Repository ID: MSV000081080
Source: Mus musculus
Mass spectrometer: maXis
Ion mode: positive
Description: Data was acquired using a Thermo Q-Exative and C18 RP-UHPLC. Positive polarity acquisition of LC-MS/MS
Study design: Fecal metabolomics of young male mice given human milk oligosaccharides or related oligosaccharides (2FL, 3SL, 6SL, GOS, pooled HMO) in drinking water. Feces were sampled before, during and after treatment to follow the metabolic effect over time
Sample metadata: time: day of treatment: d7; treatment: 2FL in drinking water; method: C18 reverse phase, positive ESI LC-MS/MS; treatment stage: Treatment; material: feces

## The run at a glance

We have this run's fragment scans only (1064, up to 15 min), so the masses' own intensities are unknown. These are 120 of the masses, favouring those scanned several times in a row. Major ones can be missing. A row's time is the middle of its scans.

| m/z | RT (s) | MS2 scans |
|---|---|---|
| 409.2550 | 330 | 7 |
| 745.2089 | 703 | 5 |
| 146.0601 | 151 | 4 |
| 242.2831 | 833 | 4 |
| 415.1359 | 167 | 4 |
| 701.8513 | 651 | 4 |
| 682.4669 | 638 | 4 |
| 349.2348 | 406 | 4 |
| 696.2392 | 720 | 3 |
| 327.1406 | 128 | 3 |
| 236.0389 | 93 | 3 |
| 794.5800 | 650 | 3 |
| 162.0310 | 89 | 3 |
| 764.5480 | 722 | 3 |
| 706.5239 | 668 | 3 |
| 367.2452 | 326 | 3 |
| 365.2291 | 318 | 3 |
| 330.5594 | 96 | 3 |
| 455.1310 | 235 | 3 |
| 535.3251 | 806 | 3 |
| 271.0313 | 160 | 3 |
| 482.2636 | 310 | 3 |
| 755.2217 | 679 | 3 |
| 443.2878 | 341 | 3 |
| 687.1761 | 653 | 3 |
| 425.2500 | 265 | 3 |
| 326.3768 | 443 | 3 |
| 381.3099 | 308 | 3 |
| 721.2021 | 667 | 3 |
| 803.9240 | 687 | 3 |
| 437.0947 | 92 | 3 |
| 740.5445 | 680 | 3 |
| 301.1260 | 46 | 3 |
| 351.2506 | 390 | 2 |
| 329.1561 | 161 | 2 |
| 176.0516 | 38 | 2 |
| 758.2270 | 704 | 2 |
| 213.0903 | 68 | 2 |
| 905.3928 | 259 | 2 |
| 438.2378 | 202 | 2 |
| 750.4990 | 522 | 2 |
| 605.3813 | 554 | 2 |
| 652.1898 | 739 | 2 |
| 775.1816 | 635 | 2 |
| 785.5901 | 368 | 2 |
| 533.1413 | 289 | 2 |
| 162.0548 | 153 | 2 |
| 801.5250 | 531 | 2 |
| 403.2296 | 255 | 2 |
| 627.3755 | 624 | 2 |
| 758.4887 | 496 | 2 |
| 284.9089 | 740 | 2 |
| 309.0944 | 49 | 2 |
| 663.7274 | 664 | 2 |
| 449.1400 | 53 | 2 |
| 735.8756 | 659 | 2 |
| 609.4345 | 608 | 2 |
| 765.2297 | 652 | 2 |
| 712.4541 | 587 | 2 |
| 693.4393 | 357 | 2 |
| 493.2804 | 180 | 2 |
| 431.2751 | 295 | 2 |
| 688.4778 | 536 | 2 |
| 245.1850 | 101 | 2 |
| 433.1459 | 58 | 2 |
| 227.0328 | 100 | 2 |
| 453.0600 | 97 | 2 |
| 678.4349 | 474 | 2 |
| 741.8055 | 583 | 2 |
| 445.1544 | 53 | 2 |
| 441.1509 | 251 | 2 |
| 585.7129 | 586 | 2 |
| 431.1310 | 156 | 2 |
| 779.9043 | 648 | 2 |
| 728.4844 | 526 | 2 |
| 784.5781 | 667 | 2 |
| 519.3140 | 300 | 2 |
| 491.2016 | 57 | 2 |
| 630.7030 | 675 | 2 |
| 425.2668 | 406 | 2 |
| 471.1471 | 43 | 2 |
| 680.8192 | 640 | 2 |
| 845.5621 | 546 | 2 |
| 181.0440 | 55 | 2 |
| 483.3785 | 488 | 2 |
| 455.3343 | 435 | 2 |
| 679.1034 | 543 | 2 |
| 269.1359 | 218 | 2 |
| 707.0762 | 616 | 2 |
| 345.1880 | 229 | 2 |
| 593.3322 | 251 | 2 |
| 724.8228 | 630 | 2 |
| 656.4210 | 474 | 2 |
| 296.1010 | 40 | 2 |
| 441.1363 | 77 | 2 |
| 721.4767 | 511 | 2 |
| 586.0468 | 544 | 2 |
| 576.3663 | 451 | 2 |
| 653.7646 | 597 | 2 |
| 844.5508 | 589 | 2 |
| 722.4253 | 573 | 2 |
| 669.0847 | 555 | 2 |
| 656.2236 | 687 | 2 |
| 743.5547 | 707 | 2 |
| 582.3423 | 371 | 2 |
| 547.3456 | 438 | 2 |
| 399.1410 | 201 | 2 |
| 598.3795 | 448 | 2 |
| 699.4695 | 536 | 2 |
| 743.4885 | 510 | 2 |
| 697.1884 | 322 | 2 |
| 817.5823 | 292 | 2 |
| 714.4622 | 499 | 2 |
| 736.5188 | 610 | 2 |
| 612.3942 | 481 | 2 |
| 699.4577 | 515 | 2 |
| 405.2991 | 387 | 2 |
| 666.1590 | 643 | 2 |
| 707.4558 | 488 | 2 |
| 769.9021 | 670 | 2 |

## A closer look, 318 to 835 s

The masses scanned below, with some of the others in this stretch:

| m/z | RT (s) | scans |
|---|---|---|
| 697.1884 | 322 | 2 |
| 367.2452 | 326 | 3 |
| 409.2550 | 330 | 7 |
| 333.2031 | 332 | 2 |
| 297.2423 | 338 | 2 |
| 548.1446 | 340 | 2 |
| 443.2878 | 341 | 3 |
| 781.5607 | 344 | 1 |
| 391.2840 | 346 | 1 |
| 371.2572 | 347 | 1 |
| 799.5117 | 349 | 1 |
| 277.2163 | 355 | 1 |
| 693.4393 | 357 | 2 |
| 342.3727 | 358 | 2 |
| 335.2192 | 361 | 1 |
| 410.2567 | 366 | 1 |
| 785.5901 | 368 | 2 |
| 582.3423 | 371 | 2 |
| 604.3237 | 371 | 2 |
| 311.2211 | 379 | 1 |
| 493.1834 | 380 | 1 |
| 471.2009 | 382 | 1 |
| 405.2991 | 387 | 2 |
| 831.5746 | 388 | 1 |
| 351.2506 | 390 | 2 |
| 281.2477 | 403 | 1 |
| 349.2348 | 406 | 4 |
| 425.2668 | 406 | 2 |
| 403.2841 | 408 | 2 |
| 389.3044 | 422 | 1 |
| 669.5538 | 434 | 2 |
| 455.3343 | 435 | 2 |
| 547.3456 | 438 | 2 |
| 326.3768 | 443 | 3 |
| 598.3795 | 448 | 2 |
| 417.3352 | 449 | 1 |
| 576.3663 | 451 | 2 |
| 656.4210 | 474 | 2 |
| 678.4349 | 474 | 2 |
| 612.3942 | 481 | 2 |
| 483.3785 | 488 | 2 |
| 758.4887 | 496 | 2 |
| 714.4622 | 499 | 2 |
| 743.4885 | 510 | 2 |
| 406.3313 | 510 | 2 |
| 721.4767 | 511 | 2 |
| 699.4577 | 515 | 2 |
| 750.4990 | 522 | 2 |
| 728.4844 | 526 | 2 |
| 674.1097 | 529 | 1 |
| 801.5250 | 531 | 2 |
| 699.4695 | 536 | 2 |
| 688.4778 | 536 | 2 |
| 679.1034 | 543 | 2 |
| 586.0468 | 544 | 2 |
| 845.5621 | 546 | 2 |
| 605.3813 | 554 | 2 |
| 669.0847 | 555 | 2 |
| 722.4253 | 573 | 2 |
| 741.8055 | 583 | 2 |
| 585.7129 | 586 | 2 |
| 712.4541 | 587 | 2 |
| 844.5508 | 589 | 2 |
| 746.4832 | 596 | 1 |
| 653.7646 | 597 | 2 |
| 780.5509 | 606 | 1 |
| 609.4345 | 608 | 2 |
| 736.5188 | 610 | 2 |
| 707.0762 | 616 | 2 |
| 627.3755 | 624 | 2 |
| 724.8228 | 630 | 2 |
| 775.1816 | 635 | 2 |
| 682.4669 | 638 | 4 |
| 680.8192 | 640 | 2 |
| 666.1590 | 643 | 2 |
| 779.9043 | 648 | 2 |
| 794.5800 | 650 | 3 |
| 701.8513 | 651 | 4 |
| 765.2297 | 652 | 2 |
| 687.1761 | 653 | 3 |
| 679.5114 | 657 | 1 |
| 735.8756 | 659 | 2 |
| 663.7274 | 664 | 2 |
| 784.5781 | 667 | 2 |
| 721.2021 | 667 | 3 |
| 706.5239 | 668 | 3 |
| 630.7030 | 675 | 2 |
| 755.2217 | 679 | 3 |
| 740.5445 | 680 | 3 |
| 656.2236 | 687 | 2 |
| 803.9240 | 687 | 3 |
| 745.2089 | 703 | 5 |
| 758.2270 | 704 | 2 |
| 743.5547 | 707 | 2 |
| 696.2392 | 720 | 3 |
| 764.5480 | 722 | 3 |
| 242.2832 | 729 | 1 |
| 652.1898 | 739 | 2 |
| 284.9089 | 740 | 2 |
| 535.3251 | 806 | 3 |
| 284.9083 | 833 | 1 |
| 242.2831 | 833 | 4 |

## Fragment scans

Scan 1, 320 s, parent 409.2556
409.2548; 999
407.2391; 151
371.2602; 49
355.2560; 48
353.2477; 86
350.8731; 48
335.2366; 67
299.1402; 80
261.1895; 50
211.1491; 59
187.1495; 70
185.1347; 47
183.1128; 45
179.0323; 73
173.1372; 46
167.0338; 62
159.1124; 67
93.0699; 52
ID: By mass alone: 93.0699 C7H9+.

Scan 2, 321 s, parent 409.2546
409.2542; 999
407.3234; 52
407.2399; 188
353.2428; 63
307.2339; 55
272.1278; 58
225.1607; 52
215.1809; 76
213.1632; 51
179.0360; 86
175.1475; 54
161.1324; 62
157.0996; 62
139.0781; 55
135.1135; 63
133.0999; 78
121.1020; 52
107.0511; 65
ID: By mass alone: 161.1324 C12H17+.

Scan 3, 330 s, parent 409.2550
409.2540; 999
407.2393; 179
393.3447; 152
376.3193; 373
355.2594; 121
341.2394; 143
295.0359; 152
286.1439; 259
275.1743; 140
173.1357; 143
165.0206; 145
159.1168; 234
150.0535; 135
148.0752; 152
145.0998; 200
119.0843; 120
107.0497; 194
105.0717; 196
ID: By mass alone: 159.1168 C12H15+, 107.0497 C7H7O+.

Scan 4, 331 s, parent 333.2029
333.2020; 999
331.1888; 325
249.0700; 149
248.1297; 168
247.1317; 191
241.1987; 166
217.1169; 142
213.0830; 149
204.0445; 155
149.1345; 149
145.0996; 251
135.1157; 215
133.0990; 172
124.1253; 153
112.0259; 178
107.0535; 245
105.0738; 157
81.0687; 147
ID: Ion formula probably C18H30NaO4+. Much of the strong signal is not assigned to this ion.

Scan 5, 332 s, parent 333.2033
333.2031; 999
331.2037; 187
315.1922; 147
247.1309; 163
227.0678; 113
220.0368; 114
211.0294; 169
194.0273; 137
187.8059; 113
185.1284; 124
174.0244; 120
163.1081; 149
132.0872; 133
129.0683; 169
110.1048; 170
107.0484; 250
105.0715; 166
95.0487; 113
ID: Assigned ions: 315.1922 C18H28NaO3+, 247.1309 C13H20NaO3+, 107.0484 C7H7O+, 95.0487 C6H7O+. Ion formula probably C18H30NaO4+.

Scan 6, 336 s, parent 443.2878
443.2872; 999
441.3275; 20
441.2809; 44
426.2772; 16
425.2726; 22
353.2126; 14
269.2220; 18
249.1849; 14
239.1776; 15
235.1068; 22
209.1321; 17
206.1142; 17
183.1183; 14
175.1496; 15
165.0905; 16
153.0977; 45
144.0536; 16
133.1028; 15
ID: Ion formula probably C24H40N2NaO4+. A better scan would help confirm this.

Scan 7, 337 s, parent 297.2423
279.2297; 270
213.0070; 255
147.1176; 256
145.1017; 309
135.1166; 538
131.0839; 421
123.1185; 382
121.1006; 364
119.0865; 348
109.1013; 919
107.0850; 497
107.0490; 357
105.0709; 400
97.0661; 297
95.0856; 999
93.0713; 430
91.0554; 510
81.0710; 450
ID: Assigned ions: 109.1013 C8H13+, 95.0856 C7H11+. The ion is C18H33O3+.

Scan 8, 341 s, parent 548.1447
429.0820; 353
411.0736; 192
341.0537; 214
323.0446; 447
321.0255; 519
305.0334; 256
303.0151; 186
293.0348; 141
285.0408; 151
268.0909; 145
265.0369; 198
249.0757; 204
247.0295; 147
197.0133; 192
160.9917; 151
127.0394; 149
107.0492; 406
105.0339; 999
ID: By mass alone: 127.0394 C6H7O3+, 107.0492 C7H7O+.

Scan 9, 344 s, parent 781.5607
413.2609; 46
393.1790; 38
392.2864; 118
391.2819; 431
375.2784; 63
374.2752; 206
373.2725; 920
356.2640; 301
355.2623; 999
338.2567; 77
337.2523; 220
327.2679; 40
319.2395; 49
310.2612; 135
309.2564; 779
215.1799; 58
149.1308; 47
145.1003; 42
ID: Assigned product ions: 373.2725 C24H37O3+, 355.2623 C24H35O2+, 309.2564 C23H33+. The ion is C48H77O8+. Class: Steroids and steroid derivatives.

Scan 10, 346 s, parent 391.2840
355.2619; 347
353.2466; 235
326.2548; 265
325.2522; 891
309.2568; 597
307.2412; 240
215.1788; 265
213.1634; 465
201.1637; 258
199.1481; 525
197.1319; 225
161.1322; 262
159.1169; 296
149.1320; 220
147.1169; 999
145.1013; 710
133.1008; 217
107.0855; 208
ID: The precursor loses H4O2 (two waters) to 355.2619. Tentative: 12-Ketolithocholic acid (C24H38O4, [M+H]+), C1(C(C)CCC(=O)O)CCC2C3CCC4CC(O)CCC4(C)C3CC(=O)C12C, or a close isomer.

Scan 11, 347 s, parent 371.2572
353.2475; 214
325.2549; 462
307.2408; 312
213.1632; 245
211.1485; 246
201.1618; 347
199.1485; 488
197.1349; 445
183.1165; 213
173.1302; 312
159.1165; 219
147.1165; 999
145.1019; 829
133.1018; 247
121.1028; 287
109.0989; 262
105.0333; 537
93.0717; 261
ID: Fragment formulas: 199.1485 C15H19+, 147.1165 C11H15+, 145.1019 C11H13+, 105.0333 C7H5O+. The ion is C24H35O3+.

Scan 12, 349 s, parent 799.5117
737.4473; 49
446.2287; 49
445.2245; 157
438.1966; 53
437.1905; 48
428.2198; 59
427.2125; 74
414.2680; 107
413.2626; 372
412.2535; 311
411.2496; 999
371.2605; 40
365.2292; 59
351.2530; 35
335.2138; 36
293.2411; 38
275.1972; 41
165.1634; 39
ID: The ion is C48H72NaO8+. Class: Steroids and steroid derivatives.

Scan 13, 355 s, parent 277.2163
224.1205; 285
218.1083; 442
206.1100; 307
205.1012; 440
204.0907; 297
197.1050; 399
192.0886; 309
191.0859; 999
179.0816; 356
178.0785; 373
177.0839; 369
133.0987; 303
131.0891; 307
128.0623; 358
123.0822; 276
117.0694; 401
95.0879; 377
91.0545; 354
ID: Fragments: 117.0694 C9H9+, 91.0545 C7H7+. Ion formula probably C18H29O2+. Much of the strong signal is not assigned to this ion.

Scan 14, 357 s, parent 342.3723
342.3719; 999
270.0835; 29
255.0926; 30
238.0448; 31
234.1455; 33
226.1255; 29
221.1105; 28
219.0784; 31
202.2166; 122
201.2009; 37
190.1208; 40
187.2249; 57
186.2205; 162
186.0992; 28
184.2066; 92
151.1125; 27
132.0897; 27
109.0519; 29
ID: Assigned product ions: 202.2166 C12H28NO+, 186.2205 C12H28N+, 184.2066 C12H26N+. Ion formula probably C22H48NO+.

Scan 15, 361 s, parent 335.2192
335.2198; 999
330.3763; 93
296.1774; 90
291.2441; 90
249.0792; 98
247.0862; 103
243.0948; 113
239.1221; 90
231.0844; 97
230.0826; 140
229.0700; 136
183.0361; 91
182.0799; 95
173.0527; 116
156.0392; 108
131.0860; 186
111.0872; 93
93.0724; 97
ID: Ion formula probably C18H32NaO4+.

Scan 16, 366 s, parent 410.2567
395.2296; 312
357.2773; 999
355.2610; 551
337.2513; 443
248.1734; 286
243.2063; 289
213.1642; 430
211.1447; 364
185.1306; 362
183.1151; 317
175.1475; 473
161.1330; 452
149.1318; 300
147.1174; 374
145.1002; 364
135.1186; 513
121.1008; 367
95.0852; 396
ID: By mass alone: 161.1330 C12H17+, 149.1318 C11H17+, 147.1174 C11H15+, 121.1008 C9H13+, 95.0852 C7H11+.

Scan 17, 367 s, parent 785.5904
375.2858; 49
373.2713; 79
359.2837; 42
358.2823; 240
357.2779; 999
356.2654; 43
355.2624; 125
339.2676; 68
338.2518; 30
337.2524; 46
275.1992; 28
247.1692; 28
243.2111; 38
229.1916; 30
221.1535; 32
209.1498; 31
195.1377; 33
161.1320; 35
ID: Assigned product ions: 357.2779 C24H37O2+, 355.2624 C24H35O2+, 339.2676 C24H35O+. The ion is C48H81O8+. Class: Steroids and steroid derivatives.

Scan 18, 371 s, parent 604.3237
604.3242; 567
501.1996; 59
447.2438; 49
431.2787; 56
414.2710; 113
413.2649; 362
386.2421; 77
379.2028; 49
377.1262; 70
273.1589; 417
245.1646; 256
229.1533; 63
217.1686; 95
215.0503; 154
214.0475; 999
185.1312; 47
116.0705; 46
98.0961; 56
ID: C34H47NNaO7+; most likely C34H47NO7 as [M+Na]+. No structure assigned. Class: Steroids and steroid derivatives. Another ion of the same compound would help confirm this.

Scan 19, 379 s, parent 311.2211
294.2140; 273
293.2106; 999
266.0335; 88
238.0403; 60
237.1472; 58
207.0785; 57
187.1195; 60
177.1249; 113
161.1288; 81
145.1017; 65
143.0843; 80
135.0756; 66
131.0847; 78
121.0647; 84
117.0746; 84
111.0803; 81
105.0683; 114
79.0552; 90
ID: Assigned ions: 293.2106 C18H29O3+, 145.1017 C11H13+, 131.0847 C10H11+, 121.0647 C8H9O+, 111.0803 C7H11O+. C18H31O4+; most likely C18H30O4 as [M+H]+. No structure assigned.

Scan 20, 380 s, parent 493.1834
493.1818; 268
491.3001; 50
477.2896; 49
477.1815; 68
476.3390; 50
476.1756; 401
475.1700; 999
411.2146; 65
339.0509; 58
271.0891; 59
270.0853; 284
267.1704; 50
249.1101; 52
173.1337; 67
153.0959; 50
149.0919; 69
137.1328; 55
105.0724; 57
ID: C26H30NaO8+; most likely C26H30O8 as [M+Na]+. No structure assigned.

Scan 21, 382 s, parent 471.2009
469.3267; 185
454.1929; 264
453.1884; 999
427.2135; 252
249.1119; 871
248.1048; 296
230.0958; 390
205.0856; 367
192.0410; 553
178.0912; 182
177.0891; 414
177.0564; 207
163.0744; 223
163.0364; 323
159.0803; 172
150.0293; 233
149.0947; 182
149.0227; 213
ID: Appears at about the same time as scan 20, and the two masses fit one molecule, C26H30O8, as [M+Na]+ there and [M+H]+ here. So this ion is probably C26H31O8+.

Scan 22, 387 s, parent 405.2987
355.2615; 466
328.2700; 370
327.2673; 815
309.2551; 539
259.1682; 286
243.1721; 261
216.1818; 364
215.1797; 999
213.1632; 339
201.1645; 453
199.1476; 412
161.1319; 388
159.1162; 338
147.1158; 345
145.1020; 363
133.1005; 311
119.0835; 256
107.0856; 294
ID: Assigned ions: 355.2615 C24H35O2+, 327.2673 C23H35O+, 215.1797 C16H23+, 201.1645 C15H21+. Tentatively methyl (3alpha)-3-hydroxy-12-oxocholan-24-oate, COC(=O)CCC(C)C1CCC2C3CCC4CC(O)CCC4(C)C3CC(=O)C12C (C25H40O4, [M+H]+). Class: Steroids and steroid derivatives.
Possible structures for C25H40O4 [M+H]+ (probability): 0.51 methyl (3alpha)-3-hydroxy-12-oxocholan-24-oate, COC(=O)CCC(C)C1CCC2C3CCC4CC(O)CCC4(C)C3CC(=O)C12C; 0.08 COC(=O)CCC(C)C1CCC2C3CCC4CCCCC4(C)C3C(O)C(=O)C12C; 0.07 7b-Hydroxy-3-oxo-5b-cholan-24-oate, COC(=O)CCC(C)C1CCC2C3C(O)CC4CC(=O)CCC4(C)C3CCC12C; 0.05 COC1CCC2(C)C(CCC3C2CC(=O)C2(C)C(C(C)CCC(=O)O)CCC32)C1; 0.29 none of these

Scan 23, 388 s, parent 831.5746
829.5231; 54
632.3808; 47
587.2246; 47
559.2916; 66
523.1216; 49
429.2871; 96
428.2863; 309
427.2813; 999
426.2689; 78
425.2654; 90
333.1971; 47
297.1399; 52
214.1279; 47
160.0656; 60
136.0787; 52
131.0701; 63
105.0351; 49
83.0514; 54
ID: Appears at about the same time as scan 22, and the two masses fit one molecule, C25H40O4, as [M+H]+ there and [2M+Na]+ here. The ion is then C50H80NaO8+.

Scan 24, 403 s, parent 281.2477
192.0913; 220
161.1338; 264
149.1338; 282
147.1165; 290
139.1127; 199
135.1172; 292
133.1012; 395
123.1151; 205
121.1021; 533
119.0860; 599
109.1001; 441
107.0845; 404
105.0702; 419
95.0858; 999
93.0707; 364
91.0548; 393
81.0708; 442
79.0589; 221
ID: The ion is C18H33O2+.

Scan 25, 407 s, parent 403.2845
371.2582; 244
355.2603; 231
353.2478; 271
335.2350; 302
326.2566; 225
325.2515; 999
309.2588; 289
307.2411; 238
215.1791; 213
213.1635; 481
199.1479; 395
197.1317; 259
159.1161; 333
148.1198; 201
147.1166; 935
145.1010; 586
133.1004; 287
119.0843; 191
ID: Peaks explained: 325.2515 C23H33O+, 147.1166 C11H15+. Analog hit: 3-alpha-7-beta-12-keto | CC(CCC(=O)O)C1CCC2C3C(O)CC4CC(O)CCC4(C)C3CC(=O)C12C | [M+H-H2O]+ | delta +14.0157 | +CH2. That gives C25H39O4+. The scaffold is a hypothesis.

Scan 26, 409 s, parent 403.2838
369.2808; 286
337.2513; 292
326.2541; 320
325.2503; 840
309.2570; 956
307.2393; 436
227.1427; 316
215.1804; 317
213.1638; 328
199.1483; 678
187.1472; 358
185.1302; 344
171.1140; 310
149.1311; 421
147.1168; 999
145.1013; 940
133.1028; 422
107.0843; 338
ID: The ion is C25H39O4+. A better scan would help confirm this.

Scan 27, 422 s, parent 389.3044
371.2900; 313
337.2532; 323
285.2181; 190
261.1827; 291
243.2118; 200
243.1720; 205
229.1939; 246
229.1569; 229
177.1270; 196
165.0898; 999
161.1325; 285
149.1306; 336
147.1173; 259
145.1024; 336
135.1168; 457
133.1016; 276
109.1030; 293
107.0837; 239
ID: Fragments: 337.2532 C24H33O+, 135.1168 C10H15+. The ion is C25H41O3+.

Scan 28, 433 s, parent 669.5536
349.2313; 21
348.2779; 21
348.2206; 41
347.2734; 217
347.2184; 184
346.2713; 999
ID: Ion formula probably C40H74N2NaO4+.

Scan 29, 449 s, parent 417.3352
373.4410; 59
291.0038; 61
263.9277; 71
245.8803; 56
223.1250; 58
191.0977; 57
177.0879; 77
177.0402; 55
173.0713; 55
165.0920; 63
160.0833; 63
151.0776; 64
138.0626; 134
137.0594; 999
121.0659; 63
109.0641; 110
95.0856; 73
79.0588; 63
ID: Fragments: 137.0594 C8H9O2+, 109.0641 C7H9O+, 95.0856 C7H11+. Ion formula probably C27H45O3+.

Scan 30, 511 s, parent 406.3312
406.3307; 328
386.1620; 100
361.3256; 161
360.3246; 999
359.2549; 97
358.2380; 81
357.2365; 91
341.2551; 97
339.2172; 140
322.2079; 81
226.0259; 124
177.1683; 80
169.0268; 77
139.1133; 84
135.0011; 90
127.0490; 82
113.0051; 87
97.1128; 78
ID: The ion is C25H44NO3+.

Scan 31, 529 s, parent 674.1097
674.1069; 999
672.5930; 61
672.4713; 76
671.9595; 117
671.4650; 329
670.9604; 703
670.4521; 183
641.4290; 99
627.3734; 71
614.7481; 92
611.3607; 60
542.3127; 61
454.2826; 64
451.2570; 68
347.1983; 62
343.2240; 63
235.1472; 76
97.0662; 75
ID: Unknown.

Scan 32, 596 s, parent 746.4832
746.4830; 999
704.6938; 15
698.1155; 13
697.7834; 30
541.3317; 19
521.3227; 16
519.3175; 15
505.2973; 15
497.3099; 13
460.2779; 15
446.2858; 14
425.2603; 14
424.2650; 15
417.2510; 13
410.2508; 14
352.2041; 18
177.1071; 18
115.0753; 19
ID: Fragment formulas: 352.2041 C26H26N+, 115.0753 C6H11O2+. Ion formula probably C42H68NO10+.
Possible structures for C42H67NO10 [M+H]+ (probability): 0.26 Spinosyn D, CCC1CCCC(OC2CCC(N(C)C)C(C)O2)C(C)C(=O)C2=CC3C(C=C(C)C4CC(OC5OC(C)C(OC)C(OC)C5OC)CC43)C2CC(=O)O1; 0.74 none of these

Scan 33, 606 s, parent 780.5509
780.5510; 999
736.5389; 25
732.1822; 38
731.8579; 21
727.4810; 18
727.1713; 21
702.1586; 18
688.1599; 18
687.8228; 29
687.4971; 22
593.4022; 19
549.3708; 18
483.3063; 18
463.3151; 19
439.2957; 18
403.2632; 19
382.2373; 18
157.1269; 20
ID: Assigned ions: 687.4971 C38H72O8P+, 483.3063 C23H48O8P+, 463.3151 C22H49NaO6P+, 403.2632 C28H35O2+, 382.2373 C24H32NO3+. Ion formula probably C42H80NNaO8P+.

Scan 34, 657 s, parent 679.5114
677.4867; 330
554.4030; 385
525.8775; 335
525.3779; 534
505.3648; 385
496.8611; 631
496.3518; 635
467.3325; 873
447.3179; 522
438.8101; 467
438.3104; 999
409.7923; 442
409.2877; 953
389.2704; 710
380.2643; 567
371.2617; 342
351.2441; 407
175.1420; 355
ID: No annotation.

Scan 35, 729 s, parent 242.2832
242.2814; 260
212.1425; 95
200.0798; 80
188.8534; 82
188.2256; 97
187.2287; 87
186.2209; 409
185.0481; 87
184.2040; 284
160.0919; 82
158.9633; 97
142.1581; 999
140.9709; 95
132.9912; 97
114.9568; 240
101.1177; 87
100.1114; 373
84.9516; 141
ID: Tentatively Tetrabutylammonium, CCCC[N+](CCCC)(CCCC)CCCC (C16H36N, [M]+). A better scan would help confirm this.
Possible structures for C16H36N [M]+ (probability): 0.52 Tetrabutylammonium, CCCC[N+](CCCC)(CCCC)CCCC; 0.06 tributyl(2-methylpropyl)azanium, CCCC[N+](CCCC)(CCCC)CC(C)C; 0.04 dibutyl-bis(2-methylpropyl)azanium, CCCC[N+](CCCC)(CC(C)C)CC(C)C; 0.38 none of these

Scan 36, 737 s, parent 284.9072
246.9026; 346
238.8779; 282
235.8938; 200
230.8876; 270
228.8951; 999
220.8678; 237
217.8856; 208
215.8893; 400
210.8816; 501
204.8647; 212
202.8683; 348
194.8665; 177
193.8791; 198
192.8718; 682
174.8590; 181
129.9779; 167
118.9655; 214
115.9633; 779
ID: Reads as inorganic or metal-containing ion.

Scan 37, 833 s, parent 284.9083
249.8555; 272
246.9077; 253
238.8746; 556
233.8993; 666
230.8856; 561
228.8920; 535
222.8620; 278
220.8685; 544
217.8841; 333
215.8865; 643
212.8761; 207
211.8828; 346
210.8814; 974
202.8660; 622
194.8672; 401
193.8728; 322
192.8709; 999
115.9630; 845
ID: Reads as inorganic or metal-containing ion.

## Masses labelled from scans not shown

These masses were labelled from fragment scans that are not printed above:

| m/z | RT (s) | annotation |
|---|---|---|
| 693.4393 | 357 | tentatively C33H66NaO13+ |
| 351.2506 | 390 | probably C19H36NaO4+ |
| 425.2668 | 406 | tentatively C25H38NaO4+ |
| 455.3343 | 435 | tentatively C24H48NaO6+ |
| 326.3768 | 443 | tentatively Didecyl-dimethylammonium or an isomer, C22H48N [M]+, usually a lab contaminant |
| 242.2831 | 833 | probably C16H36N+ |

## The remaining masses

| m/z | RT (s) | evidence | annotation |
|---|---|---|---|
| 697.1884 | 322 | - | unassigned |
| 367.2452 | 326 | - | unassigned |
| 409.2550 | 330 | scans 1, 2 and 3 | unassigned |
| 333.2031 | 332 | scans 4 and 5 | tentatively C18H30NaO4+ (the spectrum may be mixed) |
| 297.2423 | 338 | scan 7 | probably C18H33O3+ |
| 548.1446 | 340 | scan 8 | unassigned |
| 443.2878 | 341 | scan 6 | tentatively C24H40N2NaO4+ |
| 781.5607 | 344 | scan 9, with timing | probably [2M+H]+ of the molecule that gives 391.2840 (tentatively 12-Ketolithocholic acid or an isomer) |
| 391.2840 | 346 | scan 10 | tentatively 12-Ketolithocholic acid or an isomer, C24H38O4 [M+H]+ |
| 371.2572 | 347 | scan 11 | C24H35O3+ |
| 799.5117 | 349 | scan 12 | C48H72NaO8+ |
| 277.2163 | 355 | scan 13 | tentatively C18H29O2+ (the spectrum may be mixed) |
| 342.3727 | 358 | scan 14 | tentatively C22H48NO+ |
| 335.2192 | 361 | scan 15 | tentatively C18H32NaO4+ |
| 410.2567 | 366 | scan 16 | unassigned |
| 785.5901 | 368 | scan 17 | C48H81O8+ |
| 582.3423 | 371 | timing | probably [M+H]+ of the molecule that gives 604.3237 (C34H47NO7) |
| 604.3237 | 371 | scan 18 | probably C34H47NO7 [M+Na]+ |
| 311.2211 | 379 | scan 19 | probably C18H30O4 [M+H]+ |
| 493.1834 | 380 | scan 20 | probably C26H30O8 [M+Na]+ |
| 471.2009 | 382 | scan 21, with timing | probably [M+H]+ of the molecule that gives 493.1834 (C26H30O8) |
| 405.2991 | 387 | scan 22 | tentatively methyl (3alpha)-3-hydroxy-12-oxocholan-24-oate, C25H40O4 [M+H]+ |
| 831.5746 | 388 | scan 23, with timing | probably [2M+Na]+ of the molecule that gives 405.2991 (C25H40O4) |
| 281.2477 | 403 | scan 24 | C18H33O2+ |
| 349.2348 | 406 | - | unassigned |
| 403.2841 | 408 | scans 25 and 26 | C25H39O4+ |
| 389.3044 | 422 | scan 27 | probably C25H41O3+ |
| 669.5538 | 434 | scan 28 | tentatively C40H74N2NaO4+ |
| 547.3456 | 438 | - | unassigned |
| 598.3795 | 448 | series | probably a PEG-type polymer or detergent, one of a series with steps of C2H4O |
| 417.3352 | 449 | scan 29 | tentatively C27H45O3+ |
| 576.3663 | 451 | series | probably a PEG-type polymer or detergent, one of a series with steps of C2H4O |
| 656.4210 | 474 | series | probably a PEG-type polymer or detergent, one of a series with steps of C2H4O |
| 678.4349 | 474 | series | probably a PEG-type polymer or detergent, one of a series with steps of C2H4O |
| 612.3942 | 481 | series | probably a PEG-type polymer or detergent, one of a series with steps of C2H4O |
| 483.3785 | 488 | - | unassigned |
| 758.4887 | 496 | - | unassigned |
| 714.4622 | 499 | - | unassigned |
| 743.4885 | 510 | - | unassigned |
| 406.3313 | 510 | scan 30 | C25H44NO3+ |
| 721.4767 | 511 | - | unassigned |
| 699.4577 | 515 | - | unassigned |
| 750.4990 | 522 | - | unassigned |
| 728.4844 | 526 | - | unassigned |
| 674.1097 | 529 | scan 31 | unassigned |
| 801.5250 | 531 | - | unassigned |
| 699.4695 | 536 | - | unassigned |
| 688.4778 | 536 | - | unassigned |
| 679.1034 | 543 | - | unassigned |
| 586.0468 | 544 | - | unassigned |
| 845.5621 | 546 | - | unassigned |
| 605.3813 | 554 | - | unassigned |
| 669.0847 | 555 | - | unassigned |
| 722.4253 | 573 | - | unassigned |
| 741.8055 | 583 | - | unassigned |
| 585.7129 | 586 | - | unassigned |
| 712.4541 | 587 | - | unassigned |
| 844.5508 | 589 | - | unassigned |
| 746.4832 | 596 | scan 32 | tentatively C42H68NO10+ |
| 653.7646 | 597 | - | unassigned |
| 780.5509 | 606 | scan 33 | tentatively C42H80NNaO8P+ |
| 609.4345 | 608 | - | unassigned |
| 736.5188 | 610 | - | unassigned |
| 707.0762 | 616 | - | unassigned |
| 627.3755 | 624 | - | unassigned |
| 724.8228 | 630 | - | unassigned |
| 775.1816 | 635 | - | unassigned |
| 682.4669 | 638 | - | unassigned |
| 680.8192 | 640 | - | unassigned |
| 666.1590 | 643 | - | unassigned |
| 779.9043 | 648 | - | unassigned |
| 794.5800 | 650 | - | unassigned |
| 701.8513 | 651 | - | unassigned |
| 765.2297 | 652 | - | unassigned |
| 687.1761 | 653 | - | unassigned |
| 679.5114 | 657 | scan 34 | unassigned |
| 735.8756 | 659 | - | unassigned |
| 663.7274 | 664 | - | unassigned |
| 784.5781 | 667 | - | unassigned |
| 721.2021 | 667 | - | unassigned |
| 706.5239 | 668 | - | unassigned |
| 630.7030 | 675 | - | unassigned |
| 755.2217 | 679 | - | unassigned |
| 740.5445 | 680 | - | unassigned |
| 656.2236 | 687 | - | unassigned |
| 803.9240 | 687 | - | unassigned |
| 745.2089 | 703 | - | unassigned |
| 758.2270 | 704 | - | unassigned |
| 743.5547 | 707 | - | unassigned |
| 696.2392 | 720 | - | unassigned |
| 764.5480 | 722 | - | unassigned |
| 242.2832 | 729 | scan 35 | tentatively Tetrabutylammonium, C16H36N [M]+, usually a lab contaminant |
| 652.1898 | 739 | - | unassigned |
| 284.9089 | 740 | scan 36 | probably an inorganic or metal-containing ion |
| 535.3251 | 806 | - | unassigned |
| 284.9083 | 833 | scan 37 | probably an inorganic or metal-containing ion |

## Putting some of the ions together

- At 346 s, 2 masses probably come from one molecule, tentatively 12-Ketolithocholic acid or an isomer (C24H38O4): 391.2840 [M+H]+ and 781.5607 [2M+H]+.
- At 371 s, 2 masses probably come from one molecule, C34H47NO7: 604.3237 [M+Na]+ and 582.3423 [M+H]+.
- At 380 s, 2 masses probably come from one molecule, C26H30O8: 493.1834 [M+Na]+ and 471.2009 [M+H]+.
- At 387 s, 2 masses probably come from one molecule, tentatively methyl (3alpha)-3-hydroxy-12-oxocholan-24-oate (C25H40O4): 405.2991 [M+H]+ and 831.5746 [2M+Na]+.